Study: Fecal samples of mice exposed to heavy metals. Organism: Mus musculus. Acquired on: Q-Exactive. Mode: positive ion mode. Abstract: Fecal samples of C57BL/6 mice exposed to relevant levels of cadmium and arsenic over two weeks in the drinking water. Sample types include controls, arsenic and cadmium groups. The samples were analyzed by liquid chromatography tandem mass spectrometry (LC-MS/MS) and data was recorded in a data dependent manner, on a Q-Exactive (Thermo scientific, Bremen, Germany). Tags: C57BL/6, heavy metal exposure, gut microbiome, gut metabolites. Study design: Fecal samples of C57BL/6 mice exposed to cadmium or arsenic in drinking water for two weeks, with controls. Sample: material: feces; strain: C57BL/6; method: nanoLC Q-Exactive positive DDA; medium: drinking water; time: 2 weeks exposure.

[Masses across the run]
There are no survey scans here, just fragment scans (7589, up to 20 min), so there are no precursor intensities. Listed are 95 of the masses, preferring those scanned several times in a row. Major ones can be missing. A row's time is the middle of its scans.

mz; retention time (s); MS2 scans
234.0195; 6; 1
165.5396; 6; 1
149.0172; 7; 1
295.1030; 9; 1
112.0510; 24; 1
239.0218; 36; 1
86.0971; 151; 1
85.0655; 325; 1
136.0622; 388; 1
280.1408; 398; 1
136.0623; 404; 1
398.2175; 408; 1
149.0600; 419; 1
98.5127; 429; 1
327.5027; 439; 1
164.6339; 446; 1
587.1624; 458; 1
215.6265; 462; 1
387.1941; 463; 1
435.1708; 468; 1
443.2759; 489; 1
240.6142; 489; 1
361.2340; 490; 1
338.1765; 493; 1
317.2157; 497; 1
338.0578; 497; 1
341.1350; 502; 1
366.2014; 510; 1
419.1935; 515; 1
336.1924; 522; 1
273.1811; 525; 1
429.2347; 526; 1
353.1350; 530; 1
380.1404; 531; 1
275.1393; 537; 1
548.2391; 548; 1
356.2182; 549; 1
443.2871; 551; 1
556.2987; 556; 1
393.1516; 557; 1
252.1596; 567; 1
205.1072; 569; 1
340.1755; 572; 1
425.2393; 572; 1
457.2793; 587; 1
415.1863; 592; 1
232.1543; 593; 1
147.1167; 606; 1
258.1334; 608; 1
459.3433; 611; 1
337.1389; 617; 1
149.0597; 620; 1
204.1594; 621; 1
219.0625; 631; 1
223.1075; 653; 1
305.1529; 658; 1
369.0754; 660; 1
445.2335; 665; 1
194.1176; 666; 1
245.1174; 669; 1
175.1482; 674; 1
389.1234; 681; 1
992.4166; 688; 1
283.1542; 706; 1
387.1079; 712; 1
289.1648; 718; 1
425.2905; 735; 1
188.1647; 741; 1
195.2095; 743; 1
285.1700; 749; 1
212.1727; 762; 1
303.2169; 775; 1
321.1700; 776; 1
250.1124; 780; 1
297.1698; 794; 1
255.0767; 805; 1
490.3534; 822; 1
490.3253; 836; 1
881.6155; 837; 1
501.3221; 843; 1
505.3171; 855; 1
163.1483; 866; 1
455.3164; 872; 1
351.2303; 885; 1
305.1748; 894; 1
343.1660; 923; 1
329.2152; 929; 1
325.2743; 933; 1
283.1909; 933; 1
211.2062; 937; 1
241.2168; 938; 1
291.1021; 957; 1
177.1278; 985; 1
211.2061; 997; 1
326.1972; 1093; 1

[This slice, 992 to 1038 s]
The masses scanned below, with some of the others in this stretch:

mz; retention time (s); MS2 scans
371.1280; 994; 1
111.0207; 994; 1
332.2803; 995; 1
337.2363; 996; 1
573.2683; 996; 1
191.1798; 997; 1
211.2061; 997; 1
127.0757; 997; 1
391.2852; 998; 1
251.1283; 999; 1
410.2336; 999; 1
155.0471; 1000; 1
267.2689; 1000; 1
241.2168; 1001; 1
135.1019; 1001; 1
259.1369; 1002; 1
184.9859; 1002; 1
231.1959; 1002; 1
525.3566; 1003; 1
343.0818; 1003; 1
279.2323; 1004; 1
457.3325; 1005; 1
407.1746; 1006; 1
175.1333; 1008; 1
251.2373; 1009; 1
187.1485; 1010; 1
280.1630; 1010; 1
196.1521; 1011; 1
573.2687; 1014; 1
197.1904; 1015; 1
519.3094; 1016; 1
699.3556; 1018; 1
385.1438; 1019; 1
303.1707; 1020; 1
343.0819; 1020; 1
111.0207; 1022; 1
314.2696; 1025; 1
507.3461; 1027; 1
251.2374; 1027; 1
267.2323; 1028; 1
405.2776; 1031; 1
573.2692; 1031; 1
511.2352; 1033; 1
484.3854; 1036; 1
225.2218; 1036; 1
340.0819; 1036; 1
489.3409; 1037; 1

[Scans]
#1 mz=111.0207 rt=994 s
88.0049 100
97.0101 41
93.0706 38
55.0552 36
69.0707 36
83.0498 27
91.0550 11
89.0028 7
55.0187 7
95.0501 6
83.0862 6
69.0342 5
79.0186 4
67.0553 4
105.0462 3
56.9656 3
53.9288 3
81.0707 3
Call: By mass alone: 55.0187 C3H3O+.

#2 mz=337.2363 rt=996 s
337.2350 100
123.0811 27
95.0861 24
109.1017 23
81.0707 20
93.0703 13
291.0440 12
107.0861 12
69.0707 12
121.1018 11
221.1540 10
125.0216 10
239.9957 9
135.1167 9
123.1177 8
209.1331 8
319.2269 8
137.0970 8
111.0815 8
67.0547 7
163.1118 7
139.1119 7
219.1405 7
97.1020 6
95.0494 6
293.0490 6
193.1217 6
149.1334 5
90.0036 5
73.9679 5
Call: Likely formula C18H34O4 ([M+Na]+, ion C18H34NaO4+). Another ion of the same compound would help confirm this.
Peaks:
337.2350: precursor
319.2269: C18H32NaO3+ (H2O lost)
193.1217: C10H18NaO2+
163.1118: C11H15O+
149.1334: C11H17+
139.1119: C9H15O+
137.0970: C9H13O+
135.1167: C10H15+
125.0216: C4H6NaO3+
123.1177: C9H15+
123.0811: C8H11O+
121.1018: C9H13+
111.0815: C7H11O+
109.1017: C8H13+
107.0861: C8H11+
97.1020: C7H13+
95.0861: C7H11+
95.0494: C6H7O+
93.0703: C7H9+
81.0707: C6H9+
69.0707: C5H9+
67.0547: C5H7+

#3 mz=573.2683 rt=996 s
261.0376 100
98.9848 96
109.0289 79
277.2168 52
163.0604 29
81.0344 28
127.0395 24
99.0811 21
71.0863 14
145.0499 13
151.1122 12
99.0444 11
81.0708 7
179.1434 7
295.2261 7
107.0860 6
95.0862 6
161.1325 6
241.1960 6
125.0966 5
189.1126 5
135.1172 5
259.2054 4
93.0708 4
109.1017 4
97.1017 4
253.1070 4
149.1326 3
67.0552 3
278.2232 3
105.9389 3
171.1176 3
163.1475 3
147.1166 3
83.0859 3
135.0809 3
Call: By mass alone: 161.1325 C12H17+, 127.0395 C6H7O3+, 125.0966 C8H13O+, 109.0289 C6H5O2+, 107.0860 C8H11+, 99.0811 C6H11O+, 99.0444 C5H7O2+, 95.0862 C7H11+, 81.0708 C6H9+, 81.0344 C5H5O+, 71.0863 C5H11+. Formula candidates: C24H46O13P+, score 0.29; C29H42NaO10+, score 0.09.

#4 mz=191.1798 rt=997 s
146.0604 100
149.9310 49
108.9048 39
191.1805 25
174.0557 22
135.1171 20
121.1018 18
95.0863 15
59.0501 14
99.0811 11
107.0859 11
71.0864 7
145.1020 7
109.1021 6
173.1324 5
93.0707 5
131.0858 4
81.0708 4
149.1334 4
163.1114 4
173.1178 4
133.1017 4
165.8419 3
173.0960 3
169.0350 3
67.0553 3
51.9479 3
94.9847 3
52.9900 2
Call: Tentative composition C14H23+. Some main peaks are unassigned, so the spectrum may be mixed.

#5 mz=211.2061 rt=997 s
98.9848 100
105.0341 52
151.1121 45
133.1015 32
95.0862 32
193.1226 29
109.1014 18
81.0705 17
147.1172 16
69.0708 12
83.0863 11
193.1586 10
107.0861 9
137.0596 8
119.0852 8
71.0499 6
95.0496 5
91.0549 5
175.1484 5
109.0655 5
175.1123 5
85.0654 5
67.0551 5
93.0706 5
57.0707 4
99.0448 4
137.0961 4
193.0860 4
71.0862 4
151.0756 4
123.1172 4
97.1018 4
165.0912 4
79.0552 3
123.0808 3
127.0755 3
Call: Likely formula C14H26O ([M+H]+, ion C14H27O+). Some main peaks are unassigned, so the spectrum may be mixed.

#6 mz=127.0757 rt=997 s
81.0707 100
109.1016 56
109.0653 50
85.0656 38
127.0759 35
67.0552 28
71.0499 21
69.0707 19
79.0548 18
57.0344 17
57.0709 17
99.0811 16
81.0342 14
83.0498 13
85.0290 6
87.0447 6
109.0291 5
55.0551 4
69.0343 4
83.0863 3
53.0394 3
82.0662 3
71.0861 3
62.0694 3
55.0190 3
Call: Likely formula C7H10O2 ([M+H]+, ion C7H11O2+).
Peaks:
127.0759: precursor
109.0653: C7H9O+ (H2O lost)
99.0811: C6H11O+ (CO lost)
87.0447: C4H7O2+ (C3H4 lost)
85.0656: C5H9O+ (C2H2O lost)
85.0290: C4H5O2+ (C3H6 lost)
83.0498: C5H7O+ (C2H4O lost)
81.0707: C6H9+ (CH2O2 lost)
81.0342: C5H5O+ (C2H6O lost)
79.0548: C6H7+ (CH4O2 lost)
71.0499: C4H7O+ (C3H4O lost)
69.0707: C5H9+ (C2H2O2 lost)
69.0343: C4H5O+ (C3H6O lost)
67.0552: C5H7+ (C2H4O2 lost)
57.0709: C4H9+ (C3H2O2 lost)
57.0344: C3H5O+ (C4H6O lost)
55.0551: C4H7+ (C3H4O2 lost)

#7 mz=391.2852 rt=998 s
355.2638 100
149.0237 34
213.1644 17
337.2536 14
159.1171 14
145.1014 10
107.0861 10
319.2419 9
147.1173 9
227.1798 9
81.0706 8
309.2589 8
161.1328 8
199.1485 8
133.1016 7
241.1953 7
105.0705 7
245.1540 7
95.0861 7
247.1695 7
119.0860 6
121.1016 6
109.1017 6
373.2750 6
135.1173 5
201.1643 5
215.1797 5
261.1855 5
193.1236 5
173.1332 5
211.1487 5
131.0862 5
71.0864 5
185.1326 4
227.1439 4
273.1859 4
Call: [M+H]+ of C24H38O4; probably 12-Ketolithocholic acid, CC(CCC(=O)O)C1CCC2C3CCC4CC(O)CCC4(C)C3CC(=O)C12C or a near isomer.
Structure candidates for C24H38O4 [M+H]+, most likely first:
12-Ketolithocholic acid, CC(CCC(=O)O)C1CCC2C3CCC4CC(O)CCC4(C)C3CC(=O)C12C: 28%
3beta-Hydroxy-11-oxo-5beta-cholan-24-oic Acid, CC(CCC(=O)O)C1CCC2C3CCC4CC(O)CCC4(C)C3C(=O)CC12C: 12%
3alpha,7beta-Dihydroxy-5beta-chol-22-en-24-oic Acid, CC(C=CC(=O)O)C1CCC2C3C(O)CC4CC(O)CCC4(C)C3CCC12C: 6%
7beta-Hydroxy-12-oxo-5beta-cholan-24-oic Acid, CC(CCC(=O)O)C1CCC2C3C(O)CC4CCCCC4(C)C3CC(=O)C12C: 5%
none of these: 49%
Peaks:
373.2750: C24H37O3+ (H2O lost)
355.2638: C24H35O2+ (2 H2O lost)
337.2536: C24H33O+ (3 H2O lost)
309.2589: C23H33+
273.1859: C18H25O2+
261.1855: C17H25O2+
247.1695: C16H23O2+
245.1540: C16H21O2+
241.1953: C18H25+
227.1798: C17H23+
215.1797: C16H23+
213.1644: C16H21+
211.1487: C16H19+
201.1643: C15H21+
199.1485: C15H19+
193.1236: C12H17O2+
185.1326: C14H17+
173.1332: C13H17+
161.1328: C12H17+
159.1171: C12H15+
149.0237: C8H5O3+
147.1173: C11H15+
145.1014: C11H13+
135.1173: C10H15+
133.1016: C10H13+
131.0862: C10H11+
121.1016: C9H13+
119.0860: C9H11+
109.1017: C8H13+
107.0861: C8H11+
105.0705: C8H9+
95.0861: C7H11+
81.0706: C6H9+
71.0864: C5H11+

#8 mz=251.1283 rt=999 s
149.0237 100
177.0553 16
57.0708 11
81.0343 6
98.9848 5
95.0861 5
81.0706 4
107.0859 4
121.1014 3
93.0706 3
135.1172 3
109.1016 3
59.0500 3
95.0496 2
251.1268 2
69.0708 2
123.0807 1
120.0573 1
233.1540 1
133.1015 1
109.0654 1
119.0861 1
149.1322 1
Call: Likely formula C14H18O4 ([M+H]+, ion C14H19O4+).
Structure candidates for C14H18O4 [M+H]+, most likely first:
2-O-butyl 1-O-ethyl benzene-1,2-dicarboxylate, CCCCOC(=O)c1ccccc1C(=O)OCC: 7%
1-O-ethyl 2-O-(2-methylpropyl) benzene-1,2-dicarboxylate, CCOC(=O)c1ccccc1C(=O)OCC(C)C: 4%
none of these: 89%
Peaks:
251.1268: precursor
177.0553: C10H9O3+ (C4H10O lost)
149.0237: C8H5O3+
95.0861: C7H11+
81.0706: C6H9+
81.0343: C5H5O+
57.0708: C4H9+

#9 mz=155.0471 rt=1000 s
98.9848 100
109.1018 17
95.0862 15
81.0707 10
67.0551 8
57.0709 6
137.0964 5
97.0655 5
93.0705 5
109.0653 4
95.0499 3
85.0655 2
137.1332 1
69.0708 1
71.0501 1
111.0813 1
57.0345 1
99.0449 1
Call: Precursor loses C4H8 to 98.9848. By mass alone: 67.0551 C5H7+, 57.0709 C4H9+. Formula candidates: C4H12O4P+, score 0.38.

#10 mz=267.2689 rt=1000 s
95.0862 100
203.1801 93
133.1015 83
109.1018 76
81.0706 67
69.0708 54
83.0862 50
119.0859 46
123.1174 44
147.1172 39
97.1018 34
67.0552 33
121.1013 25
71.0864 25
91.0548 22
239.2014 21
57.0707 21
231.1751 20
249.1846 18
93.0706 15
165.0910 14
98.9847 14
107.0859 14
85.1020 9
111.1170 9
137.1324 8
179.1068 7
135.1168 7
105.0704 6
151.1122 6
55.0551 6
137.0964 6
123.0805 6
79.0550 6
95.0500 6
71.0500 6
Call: Likely formula C18H34O ([M+H]+, ion C18H35O+).
Peaks:
137.1324: C10H17+
135.1168: C10H15+
123.1174: C9H15+
121.1013: C9H13+
111.1170: C8H15+
109.1018: C8H13+
107.0859: C8H11+
97.1018: C7H13+
95.0862: C7H11+
93.0706: C7H9+
85.1020: C6H13+
83.0862: C6H11+
81.0706: C6H9+
79.0550: C6H7+
71.0864: C5H11+
71.0500: C4H7O+
69.0708: C5H9+
67.0552: C5H7+
57.0707: C4H9+
55.0551: C4H7+

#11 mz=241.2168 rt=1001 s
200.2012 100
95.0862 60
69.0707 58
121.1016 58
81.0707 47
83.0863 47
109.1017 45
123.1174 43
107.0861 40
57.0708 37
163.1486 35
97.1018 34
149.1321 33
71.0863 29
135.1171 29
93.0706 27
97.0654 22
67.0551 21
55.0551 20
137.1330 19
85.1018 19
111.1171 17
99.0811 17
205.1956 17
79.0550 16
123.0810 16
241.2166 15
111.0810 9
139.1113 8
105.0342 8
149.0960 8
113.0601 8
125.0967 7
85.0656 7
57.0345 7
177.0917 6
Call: Likely formula C15H28O2 ([M+H]+, ion C15H29O2+).
Peaks:
241.2166: precursor
205.1956: C15H25+ (2 H2O lost)
163.1486: C12H19+
137.1330: C10H17+
125.0967: C8H13O+
123.1174: C9H15+
123.0810: C8H11O+
121.1016: C9H13+
113.0601: C6H9O2+
111.1171: C8H15+
111.0810: C7H11O+
109.1017: C8H13+
107.0861: C8H11+
99.0811: C6H11O+
97.1018: C7H13+
97.0654: C6H9O+
95.0862: C7H11+
93.0706: C7H9+
85.1018: C6H13+
85.0656: C5H9O+
83.0863: C6H11+
81.0707: C6H9+
79.0550: C6H7+
71.0863: C5H11+
69.0707: C5H9+
67.0551: C5H7+
57.0708: C4H9+
57.0345: C3H5O+
55.0551: C4H7+

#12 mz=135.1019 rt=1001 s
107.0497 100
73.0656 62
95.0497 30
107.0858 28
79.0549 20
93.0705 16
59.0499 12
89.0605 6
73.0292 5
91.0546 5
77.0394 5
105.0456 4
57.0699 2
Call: Composition C6H15O3+; not identified further.

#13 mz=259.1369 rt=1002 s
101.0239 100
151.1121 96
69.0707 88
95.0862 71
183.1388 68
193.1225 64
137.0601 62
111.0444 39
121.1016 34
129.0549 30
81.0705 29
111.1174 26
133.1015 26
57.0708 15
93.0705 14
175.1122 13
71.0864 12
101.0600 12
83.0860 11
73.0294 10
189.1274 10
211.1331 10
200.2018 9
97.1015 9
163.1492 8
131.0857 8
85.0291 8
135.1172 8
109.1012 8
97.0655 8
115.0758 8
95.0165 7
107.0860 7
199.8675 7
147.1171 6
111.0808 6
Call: Precursor loses CH4S to 211.1331. Formula candidates: C13H23O3S+, score 0.88. If C13H23O3S+: assigned ions: 211.1331 C12H19O3+, 193.1225 C12H17O2+, 189.1274 C13H17O+, 183.1388 C11H19O2+, 175.1122 C12H15O+, 163.1492 C12H19+, 151.1121 C10H15O+, 147.1171 C11H15+, 137.0601 C8H9O2+, 135.1172 C10H15+, 133.1015 C10H13+, 131.0857 C10H11+, 129.0549 C6H9O3+, 121.1016 C9H13+, 115.0758 C6H11O2+, 111.1174 C8H15+, 111.0808 C7H11O+, 111.0444 C6H7O2+, 109.1012 C8H13+, 107.0860 C8H11+, 101.0600 C5H9O2+, 101.0239 C4H5O3+, 97.1015 C7H13+, 97.0655 C6H9O+, 95.0862 C7H11+, 95.0165 C2H7O2S+, 93.0705 C7H9+, 85.0291 C4H5O2+, 83.0860 C6H11+, 81.0705 C6H9+, 73.0294 C3H5O2+, 71.0864 C5H11+, 69.0707 C5H9+, 57.0708 C4H9+.

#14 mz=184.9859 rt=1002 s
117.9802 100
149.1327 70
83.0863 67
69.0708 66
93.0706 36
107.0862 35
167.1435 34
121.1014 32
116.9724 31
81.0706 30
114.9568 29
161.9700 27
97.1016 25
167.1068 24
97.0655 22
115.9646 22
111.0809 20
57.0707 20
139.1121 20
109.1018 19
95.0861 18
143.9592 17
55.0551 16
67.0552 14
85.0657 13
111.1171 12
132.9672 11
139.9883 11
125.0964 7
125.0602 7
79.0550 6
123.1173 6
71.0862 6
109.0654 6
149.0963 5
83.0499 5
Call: No confident match or formula.

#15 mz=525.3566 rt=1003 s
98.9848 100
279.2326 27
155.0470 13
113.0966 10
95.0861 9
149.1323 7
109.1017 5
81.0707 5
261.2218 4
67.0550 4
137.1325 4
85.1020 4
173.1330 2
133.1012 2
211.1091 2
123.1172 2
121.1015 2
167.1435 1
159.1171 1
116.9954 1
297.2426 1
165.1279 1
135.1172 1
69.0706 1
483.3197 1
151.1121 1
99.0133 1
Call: By mass alone: 113.0966 C7H13O+, 109.1017 C8H13+, 95.0861 C7H11+. Formula candidates: C31H50NaO5+, score 0.09.

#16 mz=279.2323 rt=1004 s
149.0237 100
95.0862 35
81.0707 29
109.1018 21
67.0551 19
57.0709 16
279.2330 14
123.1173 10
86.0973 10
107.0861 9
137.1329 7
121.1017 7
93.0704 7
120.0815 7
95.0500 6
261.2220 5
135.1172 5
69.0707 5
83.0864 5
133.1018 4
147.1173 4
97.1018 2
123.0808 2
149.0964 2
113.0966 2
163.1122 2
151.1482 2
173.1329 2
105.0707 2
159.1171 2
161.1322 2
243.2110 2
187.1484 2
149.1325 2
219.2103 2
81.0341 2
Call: Composition C18H31O2+; not identified further.
Peaks:
279.2330: precursor
261.2220: C18H29O+ (H2O lost)
137.1329: C10H17+
135.1172: C10H15+
133.1018: C10H13+
123.1173: C9H15+
121.1017: C9H13+
109.1018: C8H13+
107.0861: C8H11+
95.0862: C7H11+
95.0500: C6H7O+
93.0704: C7H9+
83.0864: C6H11+
81.0707: C6H9+
69.0707: C5H9+
67.0551: C5H7+
57.0709: C4H9+

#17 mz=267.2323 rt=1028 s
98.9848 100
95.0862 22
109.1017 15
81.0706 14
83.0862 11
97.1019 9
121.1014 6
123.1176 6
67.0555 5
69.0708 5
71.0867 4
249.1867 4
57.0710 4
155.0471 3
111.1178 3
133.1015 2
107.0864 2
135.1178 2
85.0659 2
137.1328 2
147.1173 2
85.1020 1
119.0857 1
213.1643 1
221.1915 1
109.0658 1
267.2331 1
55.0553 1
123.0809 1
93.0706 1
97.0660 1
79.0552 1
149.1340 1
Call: Likely formula C17H30O2 ([M+H]+, ion C17H31O2+). Some main peaks are unassigned, so the spectrum may be mixed.

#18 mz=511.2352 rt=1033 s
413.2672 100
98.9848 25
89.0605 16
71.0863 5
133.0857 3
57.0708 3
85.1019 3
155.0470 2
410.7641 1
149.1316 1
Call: Likely formula C24H40O8S ([M+Na]+, ion C24H40NaO8S+). Class: Steroids and steroid derivatives.
Peaks:
413.2672: C24H38NaO4+ (H2O4S lost)
89.0605: C4H9O2+
71.0863: C5H11+

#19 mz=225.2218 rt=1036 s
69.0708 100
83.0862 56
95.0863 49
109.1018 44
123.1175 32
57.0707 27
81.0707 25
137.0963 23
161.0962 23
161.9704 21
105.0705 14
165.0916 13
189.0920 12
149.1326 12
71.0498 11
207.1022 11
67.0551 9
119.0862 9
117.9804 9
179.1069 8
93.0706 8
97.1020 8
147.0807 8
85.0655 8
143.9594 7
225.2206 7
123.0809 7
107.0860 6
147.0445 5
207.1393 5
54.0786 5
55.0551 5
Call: Composition C15H29O+; not identified further.
Peaks:
225.2206: precursor
123.1175: C9H15+
109.1018: C8H13+
107.0860: C8H11+
97.1020: C7H13+
95.0863: C7H11+
93.0706: C7H9+
85.0655: C5H9O+
83.0862: C6H11+
81.0707: C6H9+
71.0498: C4H7O+
69.0708: C5H9+
67.0551: C5H7+
57.0707: C4H9+
55.0551: C4H7+

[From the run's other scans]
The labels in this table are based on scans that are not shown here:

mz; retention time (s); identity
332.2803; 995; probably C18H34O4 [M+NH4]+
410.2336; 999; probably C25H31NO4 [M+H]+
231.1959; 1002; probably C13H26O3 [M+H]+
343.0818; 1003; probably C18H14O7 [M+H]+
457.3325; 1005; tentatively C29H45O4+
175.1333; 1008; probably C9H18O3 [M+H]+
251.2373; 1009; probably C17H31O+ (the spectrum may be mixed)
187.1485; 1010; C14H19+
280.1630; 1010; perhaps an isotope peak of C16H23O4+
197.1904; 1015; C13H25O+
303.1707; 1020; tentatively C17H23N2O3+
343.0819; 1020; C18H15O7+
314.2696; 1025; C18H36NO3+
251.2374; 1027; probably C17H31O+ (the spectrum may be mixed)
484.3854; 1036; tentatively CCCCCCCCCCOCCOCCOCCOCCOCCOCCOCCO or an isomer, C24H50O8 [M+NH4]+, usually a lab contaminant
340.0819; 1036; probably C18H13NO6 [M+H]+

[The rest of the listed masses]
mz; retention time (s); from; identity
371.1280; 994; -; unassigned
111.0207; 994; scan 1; unassigned
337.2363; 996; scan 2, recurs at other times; probably C18H34O4 [M+Na]+ (perhaps background, or a peak's tail)
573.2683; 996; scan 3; unassigned
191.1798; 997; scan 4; tentatively C14H23+ (the spectrum may be mixed)
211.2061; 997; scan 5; probably C14H26O [M+H]+ (the spectrum may be mixed)
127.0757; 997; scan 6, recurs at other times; probably C7H10O2 [M+H]+ (perhaps background, or a peak's tail)
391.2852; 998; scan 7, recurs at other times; likely 12-Ketolithocholic acid or an isomer, C24H38O4 [M+H]+ (perhaps background, or a peak's tail)
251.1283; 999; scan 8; probably C14H18O4 [M+H]+
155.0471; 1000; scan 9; unassigned
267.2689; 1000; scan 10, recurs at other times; probably C18H34O [M+H]+ (perhaps background, or a peak's tail)
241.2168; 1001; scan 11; probably C15H28O2 [M+H]+
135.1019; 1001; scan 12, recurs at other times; probably C6H15O3+ (perhaps background, or a peak's tail)
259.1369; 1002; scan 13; unassigned
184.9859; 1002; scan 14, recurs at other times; unassigned (perhaps background, or a peak's tail)
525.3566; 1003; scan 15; unassigned
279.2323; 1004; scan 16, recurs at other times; C18H31O2+ (perhaps background, or a peak's tail)
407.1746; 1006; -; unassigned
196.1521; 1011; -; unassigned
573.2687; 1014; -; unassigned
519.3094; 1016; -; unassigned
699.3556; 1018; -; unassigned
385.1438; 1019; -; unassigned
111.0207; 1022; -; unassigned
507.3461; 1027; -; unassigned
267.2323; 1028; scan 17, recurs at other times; probably C17H30O2 [M+H]+ (the spectrum may be mixed) (perhaps background, or a peak's tail)
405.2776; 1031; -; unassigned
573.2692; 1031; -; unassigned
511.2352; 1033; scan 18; probably C24H40O8S [M+Na]+
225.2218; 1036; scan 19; C15H29O+
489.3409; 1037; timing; probably [M+Na]+ of the molecule that gives 484.3854 (tentatively CCCCCCCCCCOCCOCCOCCOCCOCCOCCOCCO or an isomer), usually a lab contaminant

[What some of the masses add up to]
- At 1036 s, 2 masses probably come from one molecule, tentatively CCCCCCCCCCOCCOCCOCCOCCOCCOCCOCCO or an isomer (C24H50O8), usually a lab contaminant: 484.3854 [M+NH4]+ and 489.3409 [M+Na]+.